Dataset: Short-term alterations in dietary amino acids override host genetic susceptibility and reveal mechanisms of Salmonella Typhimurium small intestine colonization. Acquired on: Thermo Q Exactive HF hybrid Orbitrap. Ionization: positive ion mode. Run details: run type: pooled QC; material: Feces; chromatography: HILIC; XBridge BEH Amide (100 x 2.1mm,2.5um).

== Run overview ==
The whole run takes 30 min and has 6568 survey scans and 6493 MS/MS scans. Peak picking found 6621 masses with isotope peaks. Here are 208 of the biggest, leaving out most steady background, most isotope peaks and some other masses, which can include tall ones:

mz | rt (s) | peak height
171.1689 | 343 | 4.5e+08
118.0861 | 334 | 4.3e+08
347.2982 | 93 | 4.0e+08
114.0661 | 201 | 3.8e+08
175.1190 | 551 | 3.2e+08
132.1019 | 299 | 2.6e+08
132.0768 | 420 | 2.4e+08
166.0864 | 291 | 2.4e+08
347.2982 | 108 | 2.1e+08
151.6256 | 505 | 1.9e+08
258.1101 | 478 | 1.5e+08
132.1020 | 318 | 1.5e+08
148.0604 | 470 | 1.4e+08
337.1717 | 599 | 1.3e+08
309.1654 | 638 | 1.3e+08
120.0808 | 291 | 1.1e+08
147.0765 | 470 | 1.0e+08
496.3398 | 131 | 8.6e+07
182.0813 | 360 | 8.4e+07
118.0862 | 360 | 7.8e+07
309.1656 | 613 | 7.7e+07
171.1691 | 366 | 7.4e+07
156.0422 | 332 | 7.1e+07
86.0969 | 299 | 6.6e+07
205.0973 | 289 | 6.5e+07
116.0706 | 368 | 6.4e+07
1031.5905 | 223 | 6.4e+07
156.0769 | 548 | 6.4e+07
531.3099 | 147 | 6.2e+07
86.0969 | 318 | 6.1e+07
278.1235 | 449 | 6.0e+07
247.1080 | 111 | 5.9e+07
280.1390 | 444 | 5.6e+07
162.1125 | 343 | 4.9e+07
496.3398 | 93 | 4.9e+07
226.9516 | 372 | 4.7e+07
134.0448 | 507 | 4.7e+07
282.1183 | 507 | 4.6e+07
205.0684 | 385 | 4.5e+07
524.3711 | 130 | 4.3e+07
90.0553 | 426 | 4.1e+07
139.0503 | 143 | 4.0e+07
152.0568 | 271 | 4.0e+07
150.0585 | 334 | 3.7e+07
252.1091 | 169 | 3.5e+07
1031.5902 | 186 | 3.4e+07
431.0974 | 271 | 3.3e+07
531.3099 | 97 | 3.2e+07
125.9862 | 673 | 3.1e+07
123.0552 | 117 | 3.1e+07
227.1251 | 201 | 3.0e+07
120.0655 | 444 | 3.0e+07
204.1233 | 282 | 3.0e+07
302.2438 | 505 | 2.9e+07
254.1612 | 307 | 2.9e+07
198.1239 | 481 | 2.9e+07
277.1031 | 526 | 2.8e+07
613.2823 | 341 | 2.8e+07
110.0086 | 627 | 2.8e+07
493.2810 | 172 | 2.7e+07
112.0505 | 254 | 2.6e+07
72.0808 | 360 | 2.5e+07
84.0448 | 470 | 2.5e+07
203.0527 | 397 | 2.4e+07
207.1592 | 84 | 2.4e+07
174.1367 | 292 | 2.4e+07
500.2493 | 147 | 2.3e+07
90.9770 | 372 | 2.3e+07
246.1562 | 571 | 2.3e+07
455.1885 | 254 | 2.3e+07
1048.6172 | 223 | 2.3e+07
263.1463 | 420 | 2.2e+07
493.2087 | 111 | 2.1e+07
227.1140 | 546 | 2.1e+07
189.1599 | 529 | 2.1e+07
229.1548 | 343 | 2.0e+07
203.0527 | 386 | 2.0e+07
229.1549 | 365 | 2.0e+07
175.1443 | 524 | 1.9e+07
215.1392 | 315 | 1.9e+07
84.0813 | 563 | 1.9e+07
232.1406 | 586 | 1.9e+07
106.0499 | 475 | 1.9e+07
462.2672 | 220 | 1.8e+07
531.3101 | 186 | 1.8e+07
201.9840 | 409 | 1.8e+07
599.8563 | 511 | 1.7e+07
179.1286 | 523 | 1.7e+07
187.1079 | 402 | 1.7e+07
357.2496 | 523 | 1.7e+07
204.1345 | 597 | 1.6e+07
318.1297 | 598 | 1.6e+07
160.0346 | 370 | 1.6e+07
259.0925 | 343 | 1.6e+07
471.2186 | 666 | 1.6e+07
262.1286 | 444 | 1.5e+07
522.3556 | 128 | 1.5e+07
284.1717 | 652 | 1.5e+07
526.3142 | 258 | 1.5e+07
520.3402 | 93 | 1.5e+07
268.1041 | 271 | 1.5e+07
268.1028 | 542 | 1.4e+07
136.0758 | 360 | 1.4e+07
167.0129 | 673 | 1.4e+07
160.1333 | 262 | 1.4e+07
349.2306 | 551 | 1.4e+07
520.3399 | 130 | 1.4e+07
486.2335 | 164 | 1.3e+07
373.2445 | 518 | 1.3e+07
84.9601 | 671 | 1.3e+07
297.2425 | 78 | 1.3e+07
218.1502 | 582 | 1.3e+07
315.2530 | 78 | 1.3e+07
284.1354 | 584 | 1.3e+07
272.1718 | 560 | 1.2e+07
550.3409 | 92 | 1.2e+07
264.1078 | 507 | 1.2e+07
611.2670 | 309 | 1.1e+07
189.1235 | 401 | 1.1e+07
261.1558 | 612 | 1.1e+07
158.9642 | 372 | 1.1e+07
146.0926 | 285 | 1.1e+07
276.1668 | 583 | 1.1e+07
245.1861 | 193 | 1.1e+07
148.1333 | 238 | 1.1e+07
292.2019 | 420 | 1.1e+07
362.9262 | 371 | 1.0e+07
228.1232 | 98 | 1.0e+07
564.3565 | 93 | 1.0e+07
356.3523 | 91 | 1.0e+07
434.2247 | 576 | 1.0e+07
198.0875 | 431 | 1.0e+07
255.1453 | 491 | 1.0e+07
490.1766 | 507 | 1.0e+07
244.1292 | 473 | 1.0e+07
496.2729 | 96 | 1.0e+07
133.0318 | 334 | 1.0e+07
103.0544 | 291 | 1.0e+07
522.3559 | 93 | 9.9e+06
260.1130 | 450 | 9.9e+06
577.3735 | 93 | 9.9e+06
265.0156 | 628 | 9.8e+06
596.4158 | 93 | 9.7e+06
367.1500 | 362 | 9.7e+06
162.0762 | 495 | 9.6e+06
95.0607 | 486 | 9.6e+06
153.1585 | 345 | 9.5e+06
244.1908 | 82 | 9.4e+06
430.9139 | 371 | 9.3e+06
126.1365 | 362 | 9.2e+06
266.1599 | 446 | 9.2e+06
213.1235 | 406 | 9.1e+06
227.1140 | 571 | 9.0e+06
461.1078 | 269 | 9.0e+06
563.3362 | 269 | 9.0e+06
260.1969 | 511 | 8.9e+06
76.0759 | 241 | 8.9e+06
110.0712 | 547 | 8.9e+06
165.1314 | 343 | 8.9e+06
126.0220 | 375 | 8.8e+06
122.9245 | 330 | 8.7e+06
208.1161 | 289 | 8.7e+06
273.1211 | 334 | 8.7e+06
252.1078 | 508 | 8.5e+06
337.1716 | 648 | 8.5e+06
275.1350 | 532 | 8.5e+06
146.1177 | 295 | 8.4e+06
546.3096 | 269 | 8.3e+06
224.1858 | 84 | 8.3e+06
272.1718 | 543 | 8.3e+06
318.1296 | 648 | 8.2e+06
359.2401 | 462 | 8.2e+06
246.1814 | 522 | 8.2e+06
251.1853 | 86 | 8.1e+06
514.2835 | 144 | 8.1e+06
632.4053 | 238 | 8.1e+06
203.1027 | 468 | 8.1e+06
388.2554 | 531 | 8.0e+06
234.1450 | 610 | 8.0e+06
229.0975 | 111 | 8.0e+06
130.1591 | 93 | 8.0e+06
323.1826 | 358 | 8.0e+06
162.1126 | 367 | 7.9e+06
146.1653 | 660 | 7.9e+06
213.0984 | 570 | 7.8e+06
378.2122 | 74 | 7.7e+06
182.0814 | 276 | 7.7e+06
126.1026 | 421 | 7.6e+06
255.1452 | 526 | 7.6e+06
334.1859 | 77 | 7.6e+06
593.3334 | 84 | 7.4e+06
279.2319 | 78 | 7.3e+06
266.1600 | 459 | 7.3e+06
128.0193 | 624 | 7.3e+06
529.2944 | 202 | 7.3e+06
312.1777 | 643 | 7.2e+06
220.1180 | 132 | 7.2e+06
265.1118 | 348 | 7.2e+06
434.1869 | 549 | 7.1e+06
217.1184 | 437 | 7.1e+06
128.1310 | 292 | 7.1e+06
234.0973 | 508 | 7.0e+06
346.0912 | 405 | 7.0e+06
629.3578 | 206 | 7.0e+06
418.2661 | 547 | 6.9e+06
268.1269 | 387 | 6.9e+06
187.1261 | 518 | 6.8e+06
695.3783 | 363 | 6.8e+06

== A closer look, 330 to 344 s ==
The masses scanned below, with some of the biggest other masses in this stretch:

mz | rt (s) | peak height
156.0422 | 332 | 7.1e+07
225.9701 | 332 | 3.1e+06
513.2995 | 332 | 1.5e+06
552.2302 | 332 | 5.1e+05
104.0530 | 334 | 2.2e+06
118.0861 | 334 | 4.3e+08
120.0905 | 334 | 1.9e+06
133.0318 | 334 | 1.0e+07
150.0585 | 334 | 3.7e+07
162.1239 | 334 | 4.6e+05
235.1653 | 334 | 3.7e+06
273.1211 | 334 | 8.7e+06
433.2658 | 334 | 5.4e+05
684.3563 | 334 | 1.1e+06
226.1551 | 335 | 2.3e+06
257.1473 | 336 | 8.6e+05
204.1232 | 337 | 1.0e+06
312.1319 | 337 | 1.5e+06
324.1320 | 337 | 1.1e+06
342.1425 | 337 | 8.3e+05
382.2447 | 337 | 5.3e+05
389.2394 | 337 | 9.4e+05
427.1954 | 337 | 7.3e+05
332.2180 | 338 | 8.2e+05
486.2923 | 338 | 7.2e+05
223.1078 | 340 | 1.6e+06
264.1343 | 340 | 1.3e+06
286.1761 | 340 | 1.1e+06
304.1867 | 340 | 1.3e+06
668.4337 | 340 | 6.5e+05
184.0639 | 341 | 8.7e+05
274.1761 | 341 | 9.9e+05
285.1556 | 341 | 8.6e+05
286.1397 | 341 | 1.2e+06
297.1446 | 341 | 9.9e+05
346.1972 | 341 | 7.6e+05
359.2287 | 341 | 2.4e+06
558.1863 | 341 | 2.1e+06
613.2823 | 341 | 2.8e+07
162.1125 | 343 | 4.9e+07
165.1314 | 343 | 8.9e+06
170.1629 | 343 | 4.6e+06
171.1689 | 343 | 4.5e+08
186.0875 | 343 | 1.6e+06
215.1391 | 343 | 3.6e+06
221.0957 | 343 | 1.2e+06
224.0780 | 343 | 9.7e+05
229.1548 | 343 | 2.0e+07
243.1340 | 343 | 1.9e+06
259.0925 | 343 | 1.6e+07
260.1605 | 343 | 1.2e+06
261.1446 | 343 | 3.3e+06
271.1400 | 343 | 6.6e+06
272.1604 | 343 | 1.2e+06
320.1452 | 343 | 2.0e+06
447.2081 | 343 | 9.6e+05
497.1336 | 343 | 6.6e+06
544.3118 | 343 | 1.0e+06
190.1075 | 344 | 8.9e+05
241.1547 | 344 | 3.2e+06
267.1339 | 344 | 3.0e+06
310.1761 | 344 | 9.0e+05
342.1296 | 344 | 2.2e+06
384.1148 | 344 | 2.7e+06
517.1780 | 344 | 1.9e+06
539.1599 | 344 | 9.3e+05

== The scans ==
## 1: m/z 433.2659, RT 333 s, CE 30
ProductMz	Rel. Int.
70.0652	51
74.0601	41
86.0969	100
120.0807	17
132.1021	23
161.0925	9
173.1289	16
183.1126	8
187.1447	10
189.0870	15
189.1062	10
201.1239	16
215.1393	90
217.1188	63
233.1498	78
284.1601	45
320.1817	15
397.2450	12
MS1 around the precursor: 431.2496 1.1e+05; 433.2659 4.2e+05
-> C19H37N4O7+; most likely C19H36N4O7 as [M+H]+. No structure assigned.
Peaks:
m/z 70.0652 C4H8N+
m/z 74.0601 C3H8NO+
m/z 86.0969 C5H12N+
m/z 120.0807 C8H10N+
m/z 132.1021 C6H14NO2+
m/z 161.0925 C6H13N2O3+
m/z 173.1289 C8H17N2O2+
m/z 183.1126 C9H15N2O2+
m/z 187.1447 C9H19N2O2+
m/z 189.0870 C7H13N2O4+
m/z 201.1239 C9H17N2O3+
m/z 215.1393 C10H19N2O3+
m/z 217.1188 C9H17N2O4+
m/z 233.1498 C10H21N2O4+
m/z 284.1601 C13H22N3O4+
m/z 320.1817 C13H26N3O6+
m/z 397.2450 C19H33N4O5+

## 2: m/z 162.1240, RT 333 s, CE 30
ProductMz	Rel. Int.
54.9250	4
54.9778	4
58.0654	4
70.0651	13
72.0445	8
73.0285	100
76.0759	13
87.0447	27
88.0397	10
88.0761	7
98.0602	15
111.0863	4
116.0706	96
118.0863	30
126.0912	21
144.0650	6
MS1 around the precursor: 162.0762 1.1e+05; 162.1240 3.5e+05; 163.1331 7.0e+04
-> Formula candidates: C6H16N3O2+, score 0.58. If right, neutral C6H15N3O2, [M+H]+. Under C6H16N3O2+: fragments: 118.0863 C5H12NO2+, 116.0706 C5H10NO2+, 98.0602 C5H8NO+, 88.0761 C4H10NO+, 88.0397 C3H6NO2+, 87.0447 C4H7O2+, 76.0759 C3H10NO+, 73.0285 C3H5O2+, 72.0445 C3H6NO+, 70.0651 C4H8N+. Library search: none.

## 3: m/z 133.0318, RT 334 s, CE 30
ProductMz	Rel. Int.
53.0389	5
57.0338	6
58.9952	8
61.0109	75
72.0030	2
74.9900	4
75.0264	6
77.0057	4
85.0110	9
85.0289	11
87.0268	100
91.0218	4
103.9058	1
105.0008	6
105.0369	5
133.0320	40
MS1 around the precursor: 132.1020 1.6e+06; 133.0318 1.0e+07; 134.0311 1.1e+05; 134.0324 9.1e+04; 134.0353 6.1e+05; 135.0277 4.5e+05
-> The ion is C5H9O2S+.
Peaks:
m/z 53.0389 C4H5+
m/z 57.0338 C3H5O+
m/z 58.9952 C2H3S+
m/z 61.0109 C2H5S+
m/z 75.0264 C3H7S+
m/z 77.0057 C2H5OS+
m/z 85.0110 C4H5S+
m/z 85.0289 C4H5O2+
m/z 87.0268 C4H7S+
m/z 105.0008 C3H5O2S+
m/z 105.0369 C4H9OS+
m/z 133.0320 precursor

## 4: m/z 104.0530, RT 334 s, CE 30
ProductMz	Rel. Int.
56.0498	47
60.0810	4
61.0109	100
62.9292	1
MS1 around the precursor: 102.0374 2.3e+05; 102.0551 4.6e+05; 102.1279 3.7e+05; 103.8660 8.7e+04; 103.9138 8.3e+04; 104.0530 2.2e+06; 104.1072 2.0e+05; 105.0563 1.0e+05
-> The ion is C4H10NS+. Possibly formed in the source.
Peaks:
m/z 56.0498 C3H6N+
m/z 60.0810 C3H10N+
m/z 61.0109 C2H5S+

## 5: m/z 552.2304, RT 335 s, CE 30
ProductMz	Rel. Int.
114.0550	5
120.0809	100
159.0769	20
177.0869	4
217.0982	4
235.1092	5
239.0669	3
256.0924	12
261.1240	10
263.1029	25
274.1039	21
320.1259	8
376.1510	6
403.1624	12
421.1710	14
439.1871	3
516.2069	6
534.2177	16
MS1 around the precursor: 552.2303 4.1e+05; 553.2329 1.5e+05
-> Low-mass fragments fit 159.0769 C6H11N2O3+, 120.0809 C8H10N+. Often a marker: 120.0809 (phenylalanine immonium); isomers are possible. Formula candidates: C20H40N3NaO11P+, score 0.11. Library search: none.

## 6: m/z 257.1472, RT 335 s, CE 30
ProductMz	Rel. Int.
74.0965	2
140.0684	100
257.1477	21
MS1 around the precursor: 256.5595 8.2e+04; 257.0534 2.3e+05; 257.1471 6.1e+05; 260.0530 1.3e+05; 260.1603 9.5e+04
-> The ion is C10H22N2NaO4+. Class: Carboxylic acids and derivatives.
Peaks:
m/z 140.0684 C5H11NNaO2+
m/z 257.1477 precursor

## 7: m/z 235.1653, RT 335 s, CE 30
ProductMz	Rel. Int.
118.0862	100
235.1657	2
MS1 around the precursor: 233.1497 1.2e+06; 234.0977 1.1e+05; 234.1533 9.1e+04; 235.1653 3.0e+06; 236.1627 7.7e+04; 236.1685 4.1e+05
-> The ion is C10H23N2O4+. This ion alone may not settle the call.
Peaks:
m/z 118.0862 C5H12NO2+
m/z 235.1657 precursor

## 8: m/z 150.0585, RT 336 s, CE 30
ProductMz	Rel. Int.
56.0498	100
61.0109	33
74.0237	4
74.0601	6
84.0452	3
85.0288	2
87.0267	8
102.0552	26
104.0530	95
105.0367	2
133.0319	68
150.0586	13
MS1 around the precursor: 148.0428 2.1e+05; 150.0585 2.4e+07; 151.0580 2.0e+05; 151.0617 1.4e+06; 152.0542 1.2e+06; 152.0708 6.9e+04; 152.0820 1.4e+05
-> C5H11NO2S, seen as [M+H]+. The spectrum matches Methionine, CSCCC(N)C(=O)O (MSI level 2).
Peaks:
m/z 56.0498 C3H6N+
m/z 61.0109 C2H5S+
m/z 74.0237 C2H4NO2+
m/z 74.0601 C3H8NO+
m/z 84.0452 C4H6NO+
m/z 85.0288 C4H5O2+
m/z 87.0267 C4H7S+
m/z 102.0552 C4H8NO2+
m/z 104.0530 C4H10NS+
m/z 105.0367 C4H9OS+
m/z 133.0319 C5H9O2S+
m/z 150.0586 precursor

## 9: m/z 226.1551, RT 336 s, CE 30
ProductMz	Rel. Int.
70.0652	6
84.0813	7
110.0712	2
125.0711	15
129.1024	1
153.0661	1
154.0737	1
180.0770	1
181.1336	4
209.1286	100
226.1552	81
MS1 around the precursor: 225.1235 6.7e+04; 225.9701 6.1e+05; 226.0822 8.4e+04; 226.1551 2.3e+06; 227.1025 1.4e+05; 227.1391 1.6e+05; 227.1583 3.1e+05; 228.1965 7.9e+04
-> C11H20N3O2+; most likely C11H19N3O2 as [M+H]+. No structure assigned.
Peaks:
m/z 70.0652 C4H8N+
m/z 84.0813 C5H10N+
m/z 125.0711 C6H9N2O+
m/z 181.1336 C10H17N2O+
m/z 209.1286 C11H17N2O2+
m/z 226.1552 precursor

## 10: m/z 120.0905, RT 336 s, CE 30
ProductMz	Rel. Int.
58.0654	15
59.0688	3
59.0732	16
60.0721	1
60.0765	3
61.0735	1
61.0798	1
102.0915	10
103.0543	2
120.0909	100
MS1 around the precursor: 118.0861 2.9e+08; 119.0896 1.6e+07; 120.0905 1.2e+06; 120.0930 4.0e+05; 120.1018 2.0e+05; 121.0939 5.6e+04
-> Low-mass fragments fit 58.0654 C3H8N+. Formula: undetermined. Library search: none.

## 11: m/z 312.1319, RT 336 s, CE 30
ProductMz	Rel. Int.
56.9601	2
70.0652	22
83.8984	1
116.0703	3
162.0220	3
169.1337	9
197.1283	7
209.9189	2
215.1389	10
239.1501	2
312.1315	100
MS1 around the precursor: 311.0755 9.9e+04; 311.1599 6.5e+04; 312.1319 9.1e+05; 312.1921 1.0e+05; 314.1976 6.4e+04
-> C12H23KN3O4+; most likely C12H23N3O4 as [M+K]+. No structure assigned. This ion alone may not settle the call.
Peaks:
m/z 70.0652 C4H8N+
m/z 116.0703 C5H10NO2+
m/z 169.1337 C9H17N2O+
m/z 197.1283 C10H17N2O2+
m/z 215.1389 C10H19N2O3+
m/z 312.1315 precursor

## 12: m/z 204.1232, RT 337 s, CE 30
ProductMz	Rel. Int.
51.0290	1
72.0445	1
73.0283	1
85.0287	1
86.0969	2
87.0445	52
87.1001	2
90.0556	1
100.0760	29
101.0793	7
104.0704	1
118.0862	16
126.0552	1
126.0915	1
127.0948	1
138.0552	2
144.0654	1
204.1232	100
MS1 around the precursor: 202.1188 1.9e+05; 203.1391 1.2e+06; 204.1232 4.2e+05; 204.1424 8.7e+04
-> The ion is C9H18NO4+.
Peaks:
m/z 87.0445 C4H7O2+
m/z 100.0760 C5H10NO+
m/z 118.0862 C5H12NO2+
m/z 204.1232 precursor

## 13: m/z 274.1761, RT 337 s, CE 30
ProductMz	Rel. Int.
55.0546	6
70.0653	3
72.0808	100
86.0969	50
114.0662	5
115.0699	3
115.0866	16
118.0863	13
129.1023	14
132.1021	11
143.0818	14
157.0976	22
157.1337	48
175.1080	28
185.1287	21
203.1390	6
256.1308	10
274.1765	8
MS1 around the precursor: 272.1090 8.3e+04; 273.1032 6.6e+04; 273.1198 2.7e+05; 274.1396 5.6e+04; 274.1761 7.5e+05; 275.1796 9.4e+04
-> C12H24N3O4+; most likely C12H23N3O4 as [M+H]+. No structure assigned.
Peaks:
m/z 55.0546 C4H7+
m/z 72.0808 C4H10N+
m/z 86.0969 C5H12N+
m/z 114.0662 C4H8N3O+
m/z 115.0866 C5H11N2O+
m/z 118.0863 C5H12NO2+
m/z 129.1023 C6H13N2O+
m/z 132.1021 C6H14NO2+
m/z 143.0818 C6H11N2O2+
m/z 157.0976 C7H13N2O2+
m/z 157.1337 C8H17N2O+
m/z 175.1080 C7H15N2O3+
m/z 185.1287 C9H17N2O2+
m/z 203.1390 C9H19N2O3+
m/z 274.1765 precursor

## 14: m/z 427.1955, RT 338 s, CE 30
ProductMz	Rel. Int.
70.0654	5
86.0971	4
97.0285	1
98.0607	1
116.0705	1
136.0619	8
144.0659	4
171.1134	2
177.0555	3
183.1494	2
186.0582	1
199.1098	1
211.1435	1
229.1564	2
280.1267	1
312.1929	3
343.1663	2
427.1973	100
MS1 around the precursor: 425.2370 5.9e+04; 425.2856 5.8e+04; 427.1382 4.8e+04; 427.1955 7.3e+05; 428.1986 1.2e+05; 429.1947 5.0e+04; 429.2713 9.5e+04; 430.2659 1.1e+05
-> C17H32KN4O6+; most likely C17H32N4O6 as [M+K]+. No structure assigned. This ion alone may not settle the call.
Peaks:
m/z 70.0654 C4H8N+
m/z 86.0971 C5H12N+
m/z 97.0285 C5H5O2+
m/z 98.0607 C5H8NO+
m/z 116.0705 C5H10NO2+
m/z 144.0659 C6H10NO3+
m/z 171.1134 C8H15N2O2+
m/z 177.0555 C10H9O3+
m/z 183.1494 C10H19N2O+
m/z 199.1098 C9H20KO2+
m/z 211.1435 C11H19N2O2+
m/z 427.1973 precursor

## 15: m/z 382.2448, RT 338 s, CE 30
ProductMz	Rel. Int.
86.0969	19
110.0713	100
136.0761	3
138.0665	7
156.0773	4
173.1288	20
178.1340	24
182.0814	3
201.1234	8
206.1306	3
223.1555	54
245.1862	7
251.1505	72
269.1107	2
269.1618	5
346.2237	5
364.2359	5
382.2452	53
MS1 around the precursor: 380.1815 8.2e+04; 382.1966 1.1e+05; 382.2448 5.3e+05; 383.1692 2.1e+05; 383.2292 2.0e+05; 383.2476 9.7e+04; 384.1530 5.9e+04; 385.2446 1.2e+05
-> C18H32N5O4+; most likely C18H31N5O4 as [M+H]+. No structure assigned. Class: Polypeptides.
Peaks:
m/z 86.0969 C5H12N+
m/z 110.0713 C5H8N3+
m/z 138.0665 C6H8N3O+
m/z 173.1288 C8H17N2O2+
m/z 178.1340 C10H16N3+
m/z 201.1234 C9H17N2O3+
m/z 223.1555 C11H19N4O+
m/z 245.1862 C12H25N2O3+
m/z 251.1505 C12H19N4O2+
m/z 269.1618 C12H21N4O3+
m/z 346.2237 C18H28N5O2+
m/z 382.2452 precursor
Possible structures for C18H31N5O4 [M+H]+ (probability):
0.16 CC(C)CC(NC(=O)C(CC(C)C)NC(=O)C(N)Cc1cnc[nH]1)C(=O)O
0.08 CCC(C)C(NC(=O)C(CC(C)C)NC(=O)C(N)Cc1cnc[nH]1)C(=O)O
0.08 CCC(C)C(NC(=O)C(NC(=O)C(N)Cc1cnc[nH]1)C(C)CC)C(=O)O
0.06 CCC(C)C(NC(=O)C(N)Cc1cnc[nH]1)C(=O)NC(CC(C)C)C(=O)O
0.62 other

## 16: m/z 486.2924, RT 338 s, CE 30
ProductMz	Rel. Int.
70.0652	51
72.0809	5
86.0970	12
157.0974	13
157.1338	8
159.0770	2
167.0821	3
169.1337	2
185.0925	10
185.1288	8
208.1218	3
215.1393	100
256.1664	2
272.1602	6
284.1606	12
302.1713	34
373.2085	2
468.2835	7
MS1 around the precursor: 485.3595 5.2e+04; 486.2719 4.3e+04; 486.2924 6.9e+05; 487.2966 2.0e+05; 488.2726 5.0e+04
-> C22H40N5O7+; most likely C22H39N5O7 as [M+H]+. No structure assigned.
Peaks:
m/z 70.0652 C4H8N+
m/z 72.0809 C4H10N+
m/z 86.0970 C5H12N+
m/z 157.0974 C7H13N2O2+
m/z 157.1338 C8H17N2O+
m/z 185.0925 C8H13N2O3+
m/z 185.1288 C9H17N2O2+
m/z 215.1393 C10H19N2O3+
m/z 272.1602 C12H22N3O4+
m/z 284.1606 C13H22N3O4+
m/z 302.1713 C13H24N3O5+
m/z 468.2835 C22H38N5O6+
Possible structures for C22H39N5O7 [M+H]+ (probability):
0.06 CC(C)CC(NC(=O)C(C)N)C(=O)NC(CO)C(=O)N1CCCC1C(=O)NC(C(=O)O)C(C)C (in silico)
0.06 CC(C)CC(N)C(=O)NC(C)C(=O)NC(CO)C(=O)N1CCCC1C(=O)NC(C(=O)O)C(C)C (in silico)
0.88 other

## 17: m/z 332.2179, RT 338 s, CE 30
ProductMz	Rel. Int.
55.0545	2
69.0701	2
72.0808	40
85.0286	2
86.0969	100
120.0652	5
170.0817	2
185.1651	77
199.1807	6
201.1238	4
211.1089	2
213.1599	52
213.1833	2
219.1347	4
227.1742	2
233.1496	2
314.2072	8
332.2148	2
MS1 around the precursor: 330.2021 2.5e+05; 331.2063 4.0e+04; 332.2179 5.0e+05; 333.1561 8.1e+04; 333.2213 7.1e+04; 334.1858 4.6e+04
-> C15H30N3O5+; most likely C15H29N3O5 as [M+H]+. No structure assigned.
Peaks:
m/z 72.0808 C4H10N+
m/z 86.0969 C5H12N+
m/z 120.0652 C4H10NO3+
m/z 185.1651 C10H21N2O+
m/z 199.1807 C11H23N2O+
m/z 213.1599 C11H21N2O2+
m/z 219.1347 C9H19N2O4+
m/z 314.2072 C15H28N3O4+
m/z 332.2148 precursor
Possible structures for C15H29N3O5 [M+H]+ (probability):
0.09 Leu-Val-Thr, CC(C)CC(N)C(=O)NC(C(=O)NC(C(=O)O)C(C)O)C(C)C
0.03 Ile-Val-Thr, CCC(C)C(N)C(=O)NC(C(=O)NC(C(=O)O)C(C)O)C(C)C
0.88 other

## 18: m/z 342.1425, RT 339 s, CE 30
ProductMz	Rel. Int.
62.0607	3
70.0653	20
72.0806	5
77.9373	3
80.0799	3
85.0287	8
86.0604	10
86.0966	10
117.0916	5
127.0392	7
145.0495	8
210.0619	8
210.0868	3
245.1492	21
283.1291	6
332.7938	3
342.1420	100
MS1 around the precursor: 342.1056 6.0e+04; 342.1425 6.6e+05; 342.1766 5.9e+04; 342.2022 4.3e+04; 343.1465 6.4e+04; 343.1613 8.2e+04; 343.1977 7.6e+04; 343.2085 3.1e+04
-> C13H25KN3O5+; most likely C13H25N3O5 as [M+K]+. No structure assigned. This ion alone may not settle the call.
Peaks:
m/z 62.0607 C2H8NO+
m/z 70.0653 C4H8N+
m/z 72.0806 C4H10N+
m/z 85.0287 C4H5O2+
m/z 86.0604 C4H8NO+
m/z 86.0966 C5H12N+
m/z 117.0916 C6H13O2+
m/z 127.0392 C6H7O3+
m/z 145.0495 C6H9O4+
m/z 245.1492 C11H21N2O4+
m/z 342.1420 precursor

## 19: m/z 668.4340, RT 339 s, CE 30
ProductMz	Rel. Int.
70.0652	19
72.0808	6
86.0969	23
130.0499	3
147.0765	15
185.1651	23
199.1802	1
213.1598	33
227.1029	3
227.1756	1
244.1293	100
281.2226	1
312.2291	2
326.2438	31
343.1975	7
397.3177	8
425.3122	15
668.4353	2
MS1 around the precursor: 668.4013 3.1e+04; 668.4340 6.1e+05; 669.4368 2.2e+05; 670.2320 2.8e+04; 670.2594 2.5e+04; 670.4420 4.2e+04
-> C32H58N7O8+; most likely C32H57N7O8 as [M+H]+. No structure assigned.
Peaks:
m/z 70.0652 C4H8N+
m/z 72.0808 C4H10N+
m/z 86.0969 C5H12N+
m/z 147.0765 C5H11N2O3+
m/z 185.1651 C10H21N2O+
m/z 213.1598 C11H21N2O2+
m/z 244.1293 C10H18N3O4+
m/z 326.2438 C17H32N3O3+
m/z 343.1975 C15H27N4O5+
m/z 397.3177 C21H41N4O3+
m/z 668.4353 precursor

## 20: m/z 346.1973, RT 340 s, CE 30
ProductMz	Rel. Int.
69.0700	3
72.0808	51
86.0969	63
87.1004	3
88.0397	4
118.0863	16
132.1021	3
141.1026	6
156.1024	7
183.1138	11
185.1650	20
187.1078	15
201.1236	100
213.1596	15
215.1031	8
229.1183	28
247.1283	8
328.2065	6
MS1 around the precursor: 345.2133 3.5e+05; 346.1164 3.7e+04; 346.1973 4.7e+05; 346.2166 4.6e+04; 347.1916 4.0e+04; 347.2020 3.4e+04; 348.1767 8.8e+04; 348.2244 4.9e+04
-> C15H28N3O6+; most likely C15H27N3O6 as [M+H]+. No structure assigned.
Peaks:
m/z 72.0808 C4H10N+
m/z 86.0969 C5H12N+
m/z 88.0397 C3H6NO2+
m/z 118.0863 C5H12NO2+
m/z 141.1026 C7H13N2O+
m/z 156.1024 C8H14NO2+
m/z 183.1138 C9H15N2O2+
m/z 185.1650 C10H21N2O+
m/z 187.1078 C8H15N2O3+
m/z 201.1236 C9H17N2O3+
m/z 213.1596 C11H21N2O2+
m/z 215.1031 C9H15N2O4+
m/z 229.1183 C10H17N2O4+
m/z 247.1283 C10H19N2O5+
Possible structures for C15H27N3O6 [M+H]+ (probability):
0.48 Ile-Asp-Val, CCC(C)C(N)C(=O)NC(CC(=O)O)C(=O)NC(C(=O)O)C(C)C
0.17 Leu-Asp-Val, CC(C)CC(N)C(=O)NC(CC(=O)O)C(=O)NC(C(=O)O)C(C)C
0.35 other

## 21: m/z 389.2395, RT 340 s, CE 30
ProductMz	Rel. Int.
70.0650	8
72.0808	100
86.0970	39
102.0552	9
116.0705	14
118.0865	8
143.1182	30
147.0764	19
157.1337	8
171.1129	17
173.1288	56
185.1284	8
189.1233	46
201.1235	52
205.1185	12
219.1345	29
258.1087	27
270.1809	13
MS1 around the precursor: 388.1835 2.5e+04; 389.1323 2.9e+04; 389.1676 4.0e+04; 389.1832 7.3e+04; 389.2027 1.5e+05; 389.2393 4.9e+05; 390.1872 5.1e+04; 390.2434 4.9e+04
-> Elutes with scan 14, and together they fit one molecule, C17H32N4O6, as [M+K]+ there and [M+H]+ here. That would make the ion C17H33N4O6+.
Peaks:
m/z 70.0650 C4H8N+
m/z 72.0808 C4H10N+
m/z 86.0970 C5H12N+
m/z 102.0552 C4H8NO2+
m/z 116.0705 C5H10NO2+
m/z 118.0865 C5H12NO2+
m/z 143.1182 C7H15N2O+
m/z 147.0764 C5H11N2O3+
m/z 157.1337 C8H17N2O+
m/z 171.1129 C8H15N2O2+
m/z 173.1288 C8H17N2O2+
m/z 185.1284 C9H17N2O2+
m/z 189.1233 C8H17N2O3+
m/z 201.1235 C9H17N2O3+
m/z 205.1185 C8H17N2O4+
m/z 219.1345 C9H19N2O4+
m/z 258.1087 C10H16N3O5+
m/z 270.1809 C13H24N3O3+

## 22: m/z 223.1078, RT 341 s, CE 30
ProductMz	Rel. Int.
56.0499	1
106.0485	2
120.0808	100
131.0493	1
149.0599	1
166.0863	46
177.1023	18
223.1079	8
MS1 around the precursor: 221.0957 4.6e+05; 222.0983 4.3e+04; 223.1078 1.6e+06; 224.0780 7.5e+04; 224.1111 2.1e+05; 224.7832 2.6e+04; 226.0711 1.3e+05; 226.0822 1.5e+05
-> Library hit: Glycyl-L-phenylalanine; C11H14N2O3; [M+H]+; c1ccc(CC(NC(=O)CN)C(=O)O)cc1.
Peaks:
m/z 120.0808 C8H10N+ phenylalanine immonium
m/z 131.0493 C9H7O+
m/z 149.0599 C9H9O2+ (piece *C(Cc1ccccc1)C(=O)O)
m/z 166.0863 C9H12NO2+ (piece *NC(Cc1ccccc1)C(=O)O)
m/z 177.1023 C10H13N2O+
m/z 223.1079 precursor

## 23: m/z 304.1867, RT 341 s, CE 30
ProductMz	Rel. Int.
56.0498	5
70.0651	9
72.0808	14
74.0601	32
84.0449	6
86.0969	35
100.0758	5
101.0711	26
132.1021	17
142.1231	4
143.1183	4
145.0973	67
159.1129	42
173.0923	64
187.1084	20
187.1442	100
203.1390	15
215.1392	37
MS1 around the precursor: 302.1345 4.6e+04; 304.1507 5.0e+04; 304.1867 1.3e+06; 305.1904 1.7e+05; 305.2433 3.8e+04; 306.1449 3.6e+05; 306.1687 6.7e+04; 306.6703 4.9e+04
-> C13H26N3O5+; most likely C13H25N3O5 as [M+H]+. No structure assigned.
Peaks:
m/z 56.0498 C3H6N+
m/z 70.0651 C4H8N+
m/z 72.0808 C4H10N+
m/z 74.0601 C3H8NO+
m/z 84.0449 C4H6NO+
m/z 86.0969 C5H12N+
m/z 100.0758 C5H10NO+
m/z 101.0711 C4H9N2O+
m/z 132.1021 C6H14NO2+
m/z 142.1231 C8H16NO+
m/z 143.1183 C7H15N2O+
m/z 145.0973 C6H13N2O2+
m/z 159.1129 C7H15N2O2+
m/z 173.0923 C7H13N2O3+
m/z 187.1084 C8H15N2O3+
m/z 187.1442 C9H19N2O2+
m/z 203.1390 C9H19N2O3+
m/z 215.1392 C10H19N2O3+
Possible structures for C13H25N3O5 [M+H]+ (probability):
0.11 Thr-Ala-Ile, CCC(C)C(NC(=O)C(C)NC(=O)C(N)C(C)O)C(=O)O
0.89 other

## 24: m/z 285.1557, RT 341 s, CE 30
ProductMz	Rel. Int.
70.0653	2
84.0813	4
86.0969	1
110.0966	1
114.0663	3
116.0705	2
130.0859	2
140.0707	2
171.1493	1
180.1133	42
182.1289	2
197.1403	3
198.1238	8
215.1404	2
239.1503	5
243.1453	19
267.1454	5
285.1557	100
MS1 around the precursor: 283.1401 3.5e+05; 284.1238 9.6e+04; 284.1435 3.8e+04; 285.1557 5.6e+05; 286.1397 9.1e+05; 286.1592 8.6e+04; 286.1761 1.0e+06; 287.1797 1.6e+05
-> C12H21N4O4+; most likely C12H20N4O4 as [M+H]+. No structure assigned.
Peaks:
m/z 84.0813 C5H10N+
m/z 114.0663 C4H8N3O+
m/z 116.0705 C5H10NO2+
m/z 130.0859 C6H12NO2+
m/z 180.1133 C9H14N3O+
m/z 197.1403 C9H17N4O+
m/z 198.1238 C9H16N3O2+
m/z 239.1503 C11H19N4O2+
m/z 243.1453 C10H19N4O3+
m/z 267.1454 C12H19N4O3+
m/z 285.1557 precursor

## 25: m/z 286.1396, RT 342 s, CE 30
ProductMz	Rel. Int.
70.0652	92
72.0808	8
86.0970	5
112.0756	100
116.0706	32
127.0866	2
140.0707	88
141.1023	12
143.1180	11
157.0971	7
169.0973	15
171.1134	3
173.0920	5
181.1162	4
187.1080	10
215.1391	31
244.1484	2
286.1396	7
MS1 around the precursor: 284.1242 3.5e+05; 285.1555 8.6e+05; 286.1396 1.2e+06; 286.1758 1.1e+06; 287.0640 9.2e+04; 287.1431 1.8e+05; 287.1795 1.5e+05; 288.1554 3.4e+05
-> C12H20N3O5+; most likely C12H19N3O5 as [M+H]+. No structure assigned.
Peaks:
m/z 70.0652 C4H8N+
m/z 72.0808 C4H10N+
m/z 86.0970 C5H12N+
m/z 112.0756 C6H10NO+
m/z 116.0706 C5H10NO2+
m/z 140.0707 C7H10NO2+
m/z 141.1023 C7H13N2O+
m/z 143.1180 C7H15N2O+
m/z 157.0971 C7H13N2O2+
m/z 169.0973 C8H13N2O2+
m/z 173.0920 C7H13N2O3+
m/z 187.1080 C8H15N2O3+
m/z 215.1391 C10H19N2O3+
m/z 286.1396 precursor
Possible structures for C12H19N3O5 [M+H]+ (probability):
0.15 CC(=O)N1CCCC1C(=O)NC(CCC(N)=O)C(=O)O (in silico)
0.85 other

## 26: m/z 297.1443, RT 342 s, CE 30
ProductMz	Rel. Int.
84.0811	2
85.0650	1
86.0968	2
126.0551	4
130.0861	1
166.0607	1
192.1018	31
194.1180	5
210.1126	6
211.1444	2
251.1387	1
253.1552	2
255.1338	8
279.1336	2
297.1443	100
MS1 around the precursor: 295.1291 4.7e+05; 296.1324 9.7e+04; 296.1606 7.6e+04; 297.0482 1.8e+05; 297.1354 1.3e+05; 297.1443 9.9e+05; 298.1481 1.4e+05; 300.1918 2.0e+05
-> C14H21N2O5+; most likely C14H20N2O5 as [M+H]+. No structure assigned.
Peaks:
m/z 84.0811 C5H10N+
m/z 86.0968 C5H12N+
m/z 126.0551 C6H8NO2+
m/z 192.1018 C11H14NO2+
m/z 194.1180 C11H16NO2+
m/z 210.1126 C11H16NO3+
m/z 211.1444 C11H19N2O2+
m/z 253.1552 C13H21N2O3+
m/z 255.1338 C12H19N2O4+
m/z 279.1336 C14H19N2O4+
m/z 297.1443 precursor
Possible structures for C14H20N2O5 [M+H]+ (probability):
0.10 CC(=O)NC(CCCCn1cc(O)c(=O)cc1C)C(=O)O (in silico)
0.05 CC(=O)NC(CCCCn1ccc(=O)c(O)c1C)C(=O)O (in silico)
0.03 CC(=O)NC(CCCCNCC(=O)c1ccco1)C(=O)O (in silico)
0.82 other

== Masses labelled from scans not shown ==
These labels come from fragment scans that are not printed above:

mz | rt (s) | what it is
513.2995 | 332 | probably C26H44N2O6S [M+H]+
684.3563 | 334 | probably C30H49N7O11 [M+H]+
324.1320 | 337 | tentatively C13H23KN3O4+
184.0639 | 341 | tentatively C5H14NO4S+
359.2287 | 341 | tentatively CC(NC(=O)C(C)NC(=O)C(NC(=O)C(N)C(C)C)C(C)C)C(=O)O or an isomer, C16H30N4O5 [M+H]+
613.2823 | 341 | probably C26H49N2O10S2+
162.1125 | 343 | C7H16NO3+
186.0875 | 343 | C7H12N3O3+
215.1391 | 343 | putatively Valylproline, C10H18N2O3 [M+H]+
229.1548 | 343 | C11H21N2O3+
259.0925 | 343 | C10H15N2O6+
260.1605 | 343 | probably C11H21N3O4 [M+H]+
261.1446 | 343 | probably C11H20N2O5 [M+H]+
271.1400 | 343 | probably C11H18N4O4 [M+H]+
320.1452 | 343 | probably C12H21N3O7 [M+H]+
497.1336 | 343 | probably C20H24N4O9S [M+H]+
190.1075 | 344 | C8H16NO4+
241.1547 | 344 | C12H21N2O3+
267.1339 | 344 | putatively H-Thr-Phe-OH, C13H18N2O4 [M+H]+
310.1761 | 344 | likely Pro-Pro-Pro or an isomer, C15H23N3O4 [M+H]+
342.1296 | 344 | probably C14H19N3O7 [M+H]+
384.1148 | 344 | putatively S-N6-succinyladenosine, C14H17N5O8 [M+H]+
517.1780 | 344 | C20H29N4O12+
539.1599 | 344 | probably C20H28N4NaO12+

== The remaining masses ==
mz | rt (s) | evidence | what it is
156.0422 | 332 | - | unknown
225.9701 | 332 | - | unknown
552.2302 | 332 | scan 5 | unknown
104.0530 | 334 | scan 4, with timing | C4H10NS+, probably an in-source fragment of the molecule that gives 150.0585 (putatively Methionine)
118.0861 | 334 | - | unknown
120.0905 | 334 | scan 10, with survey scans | probably an isotope peak of 118.0861
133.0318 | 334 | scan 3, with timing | probably [M+H-NH3]+ of the molecule that gives 150.0585 (putatively Methionine)
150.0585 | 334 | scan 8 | putatively Methionine, C5H11NO2S [M+H]+
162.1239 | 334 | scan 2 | unknown
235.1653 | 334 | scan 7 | probably C10H23N2O4+
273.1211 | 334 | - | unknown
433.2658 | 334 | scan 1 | probably C19H36N4O7 [M+H]+
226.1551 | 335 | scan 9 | probably C11H19N3O2 [M+H]+
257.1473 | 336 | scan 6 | C10H22N2NaO4+
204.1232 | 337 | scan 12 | C9H18NO4+
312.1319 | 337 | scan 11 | probably C12H23N3O4 [M+K]+
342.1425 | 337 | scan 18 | probably C13H25N3O5 [M+K]+
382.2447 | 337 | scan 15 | probably C18H31N5O4 [M+H]+
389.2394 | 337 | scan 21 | probably C17H32N4O6 [M+H]+
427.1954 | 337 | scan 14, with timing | probably [M+K]+ of the molecule that gives 389.2394 (C17H32N4O6)
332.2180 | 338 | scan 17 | probably C15H29N3O5 [M+H]+
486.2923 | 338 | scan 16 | probably C22H39N5O7 [M+H]+
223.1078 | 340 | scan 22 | putatively Glycyl-L-phenylalanine, C11H14N2O3 [M+H]+
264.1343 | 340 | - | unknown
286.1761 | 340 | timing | probably [M+H-H2O]+ of the molecule that gives 304.1867 (C13H25N3O5)
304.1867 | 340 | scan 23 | probably C13H25N3O5 [M+H]+
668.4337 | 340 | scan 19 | probably C32H57N7O8 [M+H]+
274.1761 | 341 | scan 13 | probably C12H23N3O4 [M+H]+
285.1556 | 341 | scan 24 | probably C12H20N4O4 [M+H]+
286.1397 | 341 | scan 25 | probably C12H19N3O5 [M+H]+
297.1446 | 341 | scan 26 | probably C14H20N2O5 [M+H]+
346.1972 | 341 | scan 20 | probably C15H27N3O6 [M+H]+
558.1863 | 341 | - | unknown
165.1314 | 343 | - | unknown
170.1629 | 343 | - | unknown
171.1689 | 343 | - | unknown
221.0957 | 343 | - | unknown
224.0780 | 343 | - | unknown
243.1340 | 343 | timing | probably [M+H-H2O]+ of the molecule that gives 261.1446 (C11H20N2O5)
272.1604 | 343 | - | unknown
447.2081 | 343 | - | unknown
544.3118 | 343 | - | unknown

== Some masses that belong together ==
- At 334 s, 3 masses probably come from one molecule, putatively Methionine (C5H11NO2S): 150.0585 [M+H]+, 133.0318 [M+H-NH3]+ and 104.0530 fragment.
- At 337 s, 2 masses probably come from one molecule, C17H32N4O6: 389.2394 [M+H]+ and 427.1954 [M+K]+.
- At 340 s, 2 masses probably come from one molecule, C13H25N3O5: 304.1867 [M+H]+ and 286.1761 [M+H-H2O]+.
- At 343 s, 2 masses probably come from one molecule, C11H20N2O5: 261.1446 [M+H]+ and 243.1340 [M+H-H2O]+.